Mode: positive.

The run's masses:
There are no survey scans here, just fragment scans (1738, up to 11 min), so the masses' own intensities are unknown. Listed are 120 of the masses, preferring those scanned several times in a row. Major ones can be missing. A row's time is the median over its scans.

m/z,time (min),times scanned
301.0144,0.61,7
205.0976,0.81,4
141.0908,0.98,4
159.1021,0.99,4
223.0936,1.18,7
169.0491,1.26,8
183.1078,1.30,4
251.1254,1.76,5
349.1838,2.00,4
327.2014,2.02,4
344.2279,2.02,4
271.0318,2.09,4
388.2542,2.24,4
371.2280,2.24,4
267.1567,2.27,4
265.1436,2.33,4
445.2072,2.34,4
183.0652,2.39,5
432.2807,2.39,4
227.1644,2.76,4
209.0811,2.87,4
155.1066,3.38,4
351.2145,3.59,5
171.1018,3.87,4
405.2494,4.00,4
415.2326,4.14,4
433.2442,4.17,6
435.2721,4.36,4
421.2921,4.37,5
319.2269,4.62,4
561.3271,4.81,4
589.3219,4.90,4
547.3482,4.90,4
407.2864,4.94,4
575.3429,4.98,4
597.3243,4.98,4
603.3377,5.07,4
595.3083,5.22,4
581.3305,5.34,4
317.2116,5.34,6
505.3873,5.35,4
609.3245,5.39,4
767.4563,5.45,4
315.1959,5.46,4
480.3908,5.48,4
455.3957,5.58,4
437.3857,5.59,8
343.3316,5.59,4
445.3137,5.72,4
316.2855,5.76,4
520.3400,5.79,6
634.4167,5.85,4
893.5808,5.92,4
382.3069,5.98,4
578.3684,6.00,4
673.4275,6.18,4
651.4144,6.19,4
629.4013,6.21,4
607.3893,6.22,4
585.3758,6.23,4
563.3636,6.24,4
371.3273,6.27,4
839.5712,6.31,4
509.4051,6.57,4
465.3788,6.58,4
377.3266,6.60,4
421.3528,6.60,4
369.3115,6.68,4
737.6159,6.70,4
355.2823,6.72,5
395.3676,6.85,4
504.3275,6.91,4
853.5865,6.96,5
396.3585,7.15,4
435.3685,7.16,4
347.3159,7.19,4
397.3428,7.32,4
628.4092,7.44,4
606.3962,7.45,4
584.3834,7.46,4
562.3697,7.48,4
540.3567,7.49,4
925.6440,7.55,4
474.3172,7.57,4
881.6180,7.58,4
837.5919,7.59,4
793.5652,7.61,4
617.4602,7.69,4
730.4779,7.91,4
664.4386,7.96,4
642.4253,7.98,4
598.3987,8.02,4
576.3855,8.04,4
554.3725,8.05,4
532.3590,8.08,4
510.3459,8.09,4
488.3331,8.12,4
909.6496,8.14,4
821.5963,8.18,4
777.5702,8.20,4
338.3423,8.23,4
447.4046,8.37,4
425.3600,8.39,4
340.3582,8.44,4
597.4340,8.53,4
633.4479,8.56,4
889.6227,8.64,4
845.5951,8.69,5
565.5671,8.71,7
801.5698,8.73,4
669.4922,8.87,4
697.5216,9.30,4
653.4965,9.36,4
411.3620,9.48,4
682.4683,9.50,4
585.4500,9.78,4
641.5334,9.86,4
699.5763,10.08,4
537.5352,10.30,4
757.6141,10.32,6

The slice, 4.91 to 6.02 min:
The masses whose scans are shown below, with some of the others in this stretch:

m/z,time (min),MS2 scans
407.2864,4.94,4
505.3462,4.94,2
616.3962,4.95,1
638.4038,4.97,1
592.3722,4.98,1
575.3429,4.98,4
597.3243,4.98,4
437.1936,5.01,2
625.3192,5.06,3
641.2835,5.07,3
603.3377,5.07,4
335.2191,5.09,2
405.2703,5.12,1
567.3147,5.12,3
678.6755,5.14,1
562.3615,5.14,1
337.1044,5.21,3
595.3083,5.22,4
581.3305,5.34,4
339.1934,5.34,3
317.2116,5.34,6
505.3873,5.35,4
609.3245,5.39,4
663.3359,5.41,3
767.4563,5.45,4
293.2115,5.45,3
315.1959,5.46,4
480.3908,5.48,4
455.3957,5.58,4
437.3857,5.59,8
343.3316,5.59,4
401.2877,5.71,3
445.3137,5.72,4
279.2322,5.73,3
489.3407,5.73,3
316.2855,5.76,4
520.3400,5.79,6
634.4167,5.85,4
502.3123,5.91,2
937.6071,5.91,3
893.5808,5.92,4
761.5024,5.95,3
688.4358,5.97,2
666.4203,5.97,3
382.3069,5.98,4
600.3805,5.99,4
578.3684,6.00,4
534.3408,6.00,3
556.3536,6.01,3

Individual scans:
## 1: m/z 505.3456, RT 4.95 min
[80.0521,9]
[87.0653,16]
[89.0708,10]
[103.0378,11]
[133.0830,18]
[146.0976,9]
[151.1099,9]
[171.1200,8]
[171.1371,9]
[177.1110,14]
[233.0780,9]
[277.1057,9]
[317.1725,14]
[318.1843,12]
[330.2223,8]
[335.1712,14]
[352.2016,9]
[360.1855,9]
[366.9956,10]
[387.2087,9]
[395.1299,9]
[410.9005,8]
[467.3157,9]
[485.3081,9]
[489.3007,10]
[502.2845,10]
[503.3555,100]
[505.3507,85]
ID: Small ions: 89.0708 C3H9N2O+.

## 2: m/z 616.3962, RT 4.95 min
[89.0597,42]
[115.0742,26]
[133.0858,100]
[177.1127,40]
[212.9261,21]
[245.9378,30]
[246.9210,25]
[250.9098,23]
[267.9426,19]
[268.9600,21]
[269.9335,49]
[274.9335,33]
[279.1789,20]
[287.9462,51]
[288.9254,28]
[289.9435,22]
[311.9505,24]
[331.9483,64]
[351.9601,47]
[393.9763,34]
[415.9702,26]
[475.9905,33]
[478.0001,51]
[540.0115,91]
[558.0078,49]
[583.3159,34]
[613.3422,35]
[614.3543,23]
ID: Small ions: 133.0858 C6H13O3+, 89.0597 C4H9O2+. Possible markers: 133.0858 (polyethylene glycol unit), 89.0597 (polyethylene glycol unit).

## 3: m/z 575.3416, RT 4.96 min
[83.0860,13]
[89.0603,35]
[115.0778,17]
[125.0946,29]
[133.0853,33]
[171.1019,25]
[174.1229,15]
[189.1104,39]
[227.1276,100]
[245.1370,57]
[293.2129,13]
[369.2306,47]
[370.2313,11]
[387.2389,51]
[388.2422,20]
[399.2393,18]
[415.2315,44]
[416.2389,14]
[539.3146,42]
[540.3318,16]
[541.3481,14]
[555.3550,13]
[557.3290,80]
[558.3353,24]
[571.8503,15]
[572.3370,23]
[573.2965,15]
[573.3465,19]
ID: Ion formula C29H51O11+; adduct and structure open. A better scan would help confirm this.

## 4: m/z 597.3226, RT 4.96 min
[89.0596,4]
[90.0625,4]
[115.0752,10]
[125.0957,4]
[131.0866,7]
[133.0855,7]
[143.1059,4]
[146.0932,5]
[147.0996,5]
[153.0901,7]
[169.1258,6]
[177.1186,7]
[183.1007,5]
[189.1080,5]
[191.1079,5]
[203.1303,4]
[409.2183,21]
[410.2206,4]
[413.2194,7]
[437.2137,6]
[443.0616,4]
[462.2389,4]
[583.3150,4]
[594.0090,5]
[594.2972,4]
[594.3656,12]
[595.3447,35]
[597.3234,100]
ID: Ion formula C29H50NaO11+; adduct and structure open. A better scan would help confirm this.

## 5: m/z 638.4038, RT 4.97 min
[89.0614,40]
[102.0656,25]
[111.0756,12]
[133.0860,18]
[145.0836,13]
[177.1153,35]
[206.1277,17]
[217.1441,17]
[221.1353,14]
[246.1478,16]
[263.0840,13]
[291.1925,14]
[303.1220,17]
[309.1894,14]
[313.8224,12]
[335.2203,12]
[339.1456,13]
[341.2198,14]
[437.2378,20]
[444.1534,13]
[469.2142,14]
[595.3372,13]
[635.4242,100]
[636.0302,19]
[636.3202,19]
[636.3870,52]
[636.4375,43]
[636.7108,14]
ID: Small ions: 133.0860 C6H13O3+, 102.0656 C3H8N3O+. Possible markers: 133.0860 (polyethylene glycol unit).

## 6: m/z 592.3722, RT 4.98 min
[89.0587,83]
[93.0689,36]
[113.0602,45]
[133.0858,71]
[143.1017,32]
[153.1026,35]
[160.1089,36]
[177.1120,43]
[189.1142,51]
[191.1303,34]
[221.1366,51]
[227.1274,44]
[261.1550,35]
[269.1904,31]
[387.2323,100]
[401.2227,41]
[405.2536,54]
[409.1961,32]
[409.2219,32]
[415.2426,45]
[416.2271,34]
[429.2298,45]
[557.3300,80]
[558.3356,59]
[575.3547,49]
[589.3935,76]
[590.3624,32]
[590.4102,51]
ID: Best ion formula, uncertain: C29H54NO11+. A better scan would help confirm this.

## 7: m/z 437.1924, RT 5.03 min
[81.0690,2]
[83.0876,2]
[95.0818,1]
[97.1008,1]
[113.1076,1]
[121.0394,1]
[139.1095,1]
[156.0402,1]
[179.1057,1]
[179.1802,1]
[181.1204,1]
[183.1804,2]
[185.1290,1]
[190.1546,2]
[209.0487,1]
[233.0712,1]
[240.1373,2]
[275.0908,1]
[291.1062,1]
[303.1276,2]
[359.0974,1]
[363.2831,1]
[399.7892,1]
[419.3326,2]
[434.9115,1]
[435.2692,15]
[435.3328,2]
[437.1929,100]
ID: Best ion formula, uncertain: C24H30NaO6+. A better scan would help confirm this.

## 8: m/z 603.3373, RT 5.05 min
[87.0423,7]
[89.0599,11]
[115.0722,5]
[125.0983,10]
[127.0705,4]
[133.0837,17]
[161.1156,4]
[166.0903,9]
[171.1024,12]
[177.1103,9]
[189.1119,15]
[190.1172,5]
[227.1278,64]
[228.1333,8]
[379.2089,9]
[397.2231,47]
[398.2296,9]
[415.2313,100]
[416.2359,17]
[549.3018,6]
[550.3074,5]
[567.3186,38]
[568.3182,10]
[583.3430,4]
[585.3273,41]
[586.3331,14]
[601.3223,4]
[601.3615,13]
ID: Best ion formula, uncertain: C30H51O12+.
Peak formulas, by exact mass:
- 89.0599 = C4H9O2+
- 189.1119 = C9H17O4+
- 227.1278 = C12H19O4+
- 397.2231 = C21H33O7+
- 415.2313 = C21H35O8+
- 585.3273 = C30H49O11+

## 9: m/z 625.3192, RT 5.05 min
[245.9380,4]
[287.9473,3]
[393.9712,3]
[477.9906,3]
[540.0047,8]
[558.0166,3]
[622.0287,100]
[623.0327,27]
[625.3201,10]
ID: Best ion formula, uncertain: C30H50NaO12+. This ion alone may not settle the call. Much of the strong signal is not assigned to this ion.

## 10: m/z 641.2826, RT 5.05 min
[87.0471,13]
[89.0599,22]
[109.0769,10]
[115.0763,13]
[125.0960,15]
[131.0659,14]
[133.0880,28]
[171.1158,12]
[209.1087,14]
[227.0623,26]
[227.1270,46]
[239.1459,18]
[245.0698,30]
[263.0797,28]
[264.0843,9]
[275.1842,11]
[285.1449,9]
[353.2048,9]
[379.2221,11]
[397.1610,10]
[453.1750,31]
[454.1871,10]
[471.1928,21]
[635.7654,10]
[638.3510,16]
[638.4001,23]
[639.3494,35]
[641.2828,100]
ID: Small ions: 171.1158 C13H15+, 125.0960 C8H13O+, 89.0599 C4H9O2+. Possible markers: 89.0599 (polyethylene glycol unit).

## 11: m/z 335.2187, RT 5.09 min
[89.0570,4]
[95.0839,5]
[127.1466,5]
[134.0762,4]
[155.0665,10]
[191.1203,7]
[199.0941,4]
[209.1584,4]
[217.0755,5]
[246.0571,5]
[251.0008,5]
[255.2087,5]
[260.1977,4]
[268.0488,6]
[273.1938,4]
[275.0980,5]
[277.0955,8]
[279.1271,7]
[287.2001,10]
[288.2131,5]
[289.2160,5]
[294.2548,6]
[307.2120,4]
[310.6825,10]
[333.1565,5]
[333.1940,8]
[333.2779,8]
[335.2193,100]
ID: Best ion formula, uncertain: C18H32NaO4+. A better scan would help confirm this.

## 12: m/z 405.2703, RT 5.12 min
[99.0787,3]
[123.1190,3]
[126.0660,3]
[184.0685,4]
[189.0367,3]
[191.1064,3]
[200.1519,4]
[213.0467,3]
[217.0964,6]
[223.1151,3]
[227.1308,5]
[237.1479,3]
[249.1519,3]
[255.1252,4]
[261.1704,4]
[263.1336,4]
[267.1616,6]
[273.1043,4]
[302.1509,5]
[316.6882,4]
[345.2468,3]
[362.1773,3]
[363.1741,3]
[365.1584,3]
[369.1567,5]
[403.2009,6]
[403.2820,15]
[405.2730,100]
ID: Best ion formula, uncertain: C21H38N2NaO4+. This ion alone may not settle the call.

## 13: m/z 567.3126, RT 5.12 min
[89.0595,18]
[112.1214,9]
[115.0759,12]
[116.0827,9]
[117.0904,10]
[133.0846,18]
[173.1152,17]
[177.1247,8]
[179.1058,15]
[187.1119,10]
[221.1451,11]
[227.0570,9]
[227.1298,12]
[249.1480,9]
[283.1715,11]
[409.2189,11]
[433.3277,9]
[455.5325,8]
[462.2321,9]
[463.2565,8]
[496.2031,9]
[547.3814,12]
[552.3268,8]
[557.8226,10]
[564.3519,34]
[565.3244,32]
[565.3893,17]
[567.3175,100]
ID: Small ions: 115.0759 C6H11O2+, 89.0595 C4H9O2+. Possible markers: 89.0595 (polyethylene glycol unit).

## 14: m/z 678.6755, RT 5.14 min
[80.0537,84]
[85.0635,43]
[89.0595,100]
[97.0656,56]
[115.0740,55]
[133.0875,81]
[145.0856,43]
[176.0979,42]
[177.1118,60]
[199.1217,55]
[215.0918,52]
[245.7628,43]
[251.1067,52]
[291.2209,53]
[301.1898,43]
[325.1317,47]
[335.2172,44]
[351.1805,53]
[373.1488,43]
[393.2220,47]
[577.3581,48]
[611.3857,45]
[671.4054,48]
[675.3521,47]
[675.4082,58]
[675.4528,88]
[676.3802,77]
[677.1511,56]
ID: Best ion formula, uncertain: C44H88NO3+. Much of the strong signal is not assigned to this ion.

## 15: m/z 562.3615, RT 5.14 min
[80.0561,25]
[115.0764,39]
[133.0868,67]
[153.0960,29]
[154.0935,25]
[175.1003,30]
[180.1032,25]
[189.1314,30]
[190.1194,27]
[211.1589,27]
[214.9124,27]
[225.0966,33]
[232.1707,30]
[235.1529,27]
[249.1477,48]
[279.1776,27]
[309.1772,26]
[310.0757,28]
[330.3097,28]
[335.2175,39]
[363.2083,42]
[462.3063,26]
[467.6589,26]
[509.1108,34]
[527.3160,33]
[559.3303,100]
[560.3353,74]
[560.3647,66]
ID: No confident match or formula.

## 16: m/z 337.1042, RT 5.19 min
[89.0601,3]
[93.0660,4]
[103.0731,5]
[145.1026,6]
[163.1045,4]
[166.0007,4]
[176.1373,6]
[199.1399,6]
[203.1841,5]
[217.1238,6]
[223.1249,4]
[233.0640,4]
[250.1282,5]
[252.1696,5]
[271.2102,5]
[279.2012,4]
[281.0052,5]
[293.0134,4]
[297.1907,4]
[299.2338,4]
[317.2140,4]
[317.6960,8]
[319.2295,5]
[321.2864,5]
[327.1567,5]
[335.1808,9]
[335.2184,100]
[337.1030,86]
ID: Best ion formula, uncertain: C18H18NaO5+. A better scan would help confirm this.

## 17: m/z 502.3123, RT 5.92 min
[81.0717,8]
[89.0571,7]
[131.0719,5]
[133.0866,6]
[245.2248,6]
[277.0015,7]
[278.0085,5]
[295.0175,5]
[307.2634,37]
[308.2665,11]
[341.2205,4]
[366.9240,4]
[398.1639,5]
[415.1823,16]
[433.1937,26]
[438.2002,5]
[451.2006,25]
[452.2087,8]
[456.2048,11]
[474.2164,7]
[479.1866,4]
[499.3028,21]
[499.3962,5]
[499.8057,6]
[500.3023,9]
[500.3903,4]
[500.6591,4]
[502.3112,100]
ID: Best ion formula, uncertain: C27H45NNaO6+. A better scan would help confirm this.

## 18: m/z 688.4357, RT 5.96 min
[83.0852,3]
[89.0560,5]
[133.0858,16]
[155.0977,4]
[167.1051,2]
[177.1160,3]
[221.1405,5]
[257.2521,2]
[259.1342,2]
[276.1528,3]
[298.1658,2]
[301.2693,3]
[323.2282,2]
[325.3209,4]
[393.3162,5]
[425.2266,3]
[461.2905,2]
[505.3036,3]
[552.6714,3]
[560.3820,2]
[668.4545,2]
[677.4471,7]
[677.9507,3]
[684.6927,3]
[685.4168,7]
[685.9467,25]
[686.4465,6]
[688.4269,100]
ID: Small ions: 133.0858 C6H13O3+, 83.0852 C6H11+. Possible markers: 133.0858 (polyethylene glycol unit).

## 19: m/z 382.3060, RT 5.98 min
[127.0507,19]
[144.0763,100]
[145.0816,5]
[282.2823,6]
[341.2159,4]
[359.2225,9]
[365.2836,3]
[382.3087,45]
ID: Best ion formula, uncertain: C21H40N3O3+. A better scan would help confirm this.
Peak formulas, by exact mass:
- 127.0507 = C5H7N2O2+
- 144.0763 = C5H10N3O2+
- 382.3087 = C21H40N3O3+ precursor

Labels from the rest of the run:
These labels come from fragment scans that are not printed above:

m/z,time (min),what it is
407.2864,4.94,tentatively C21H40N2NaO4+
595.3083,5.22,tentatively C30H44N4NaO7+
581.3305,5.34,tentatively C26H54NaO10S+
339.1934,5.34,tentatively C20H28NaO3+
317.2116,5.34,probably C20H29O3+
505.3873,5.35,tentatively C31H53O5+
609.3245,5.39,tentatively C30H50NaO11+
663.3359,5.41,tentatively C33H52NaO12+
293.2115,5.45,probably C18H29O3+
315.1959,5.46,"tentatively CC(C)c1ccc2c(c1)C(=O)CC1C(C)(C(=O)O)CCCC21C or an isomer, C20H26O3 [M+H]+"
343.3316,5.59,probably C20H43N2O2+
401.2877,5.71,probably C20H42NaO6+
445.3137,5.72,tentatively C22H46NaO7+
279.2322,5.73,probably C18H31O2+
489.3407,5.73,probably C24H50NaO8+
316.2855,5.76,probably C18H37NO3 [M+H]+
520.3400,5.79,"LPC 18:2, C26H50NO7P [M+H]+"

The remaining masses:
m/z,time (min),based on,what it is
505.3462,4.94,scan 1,unlabelled
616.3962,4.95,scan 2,unlabelled
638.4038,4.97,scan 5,unlabelled
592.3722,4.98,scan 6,tentatively C29H54NO11+
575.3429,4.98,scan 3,probably C29H51O11+
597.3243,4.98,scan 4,probably C29H50NaO11+
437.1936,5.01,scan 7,tentatively C24H30NaO6+
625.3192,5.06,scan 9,tentatively C30H50NaO12+ (the spectrum may be mixed)
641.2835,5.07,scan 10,unlabelled
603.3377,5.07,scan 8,tentatively C30H51O12+
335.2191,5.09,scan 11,tentatively C18H32NaO4+
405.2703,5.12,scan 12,tentatively C21H38N2NaO4+
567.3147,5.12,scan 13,unlabelled
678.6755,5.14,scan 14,tentatively C44H88NO3+ (the spectrum may be mixed)
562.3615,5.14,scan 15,unlabelled
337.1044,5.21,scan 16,tentatively C18H18NaO5+
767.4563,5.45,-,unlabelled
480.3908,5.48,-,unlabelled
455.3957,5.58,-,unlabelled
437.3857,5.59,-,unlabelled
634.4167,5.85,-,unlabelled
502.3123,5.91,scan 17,tentatively C27H45NNaO6+
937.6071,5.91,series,"likely a PEG-type polymer or detergent, one of a series 44.026 Da apart in neutral mass"
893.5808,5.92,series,"likely a PEG-type polymer or detergent, one of a series 44.026 Da apart in neutral mass"
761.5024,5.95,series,"likely a PEG-type polymer or detergent, one of a series 44.026 Da apart in neutral mass"
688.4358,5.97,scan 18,unlabelled
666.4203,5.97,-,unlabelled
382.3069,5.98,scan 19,tentatively C21H40N3O3+
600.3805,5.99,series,"likely a PEG-type polymer or detergent, one of a series 44.026 Da apart in neutral mass"
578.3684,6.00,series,"likely a PEG-type polymer or detergent, one of a series 44.026 Da apart in neutral mass"
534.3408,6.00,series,"likely a PEG-type polymer or detergent, one of a series 44.026 Da apart in neutral mass"
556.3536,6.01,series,"likely a PEG-type polymer or detergent, one of a series 44.026 Da apart in neutral mass"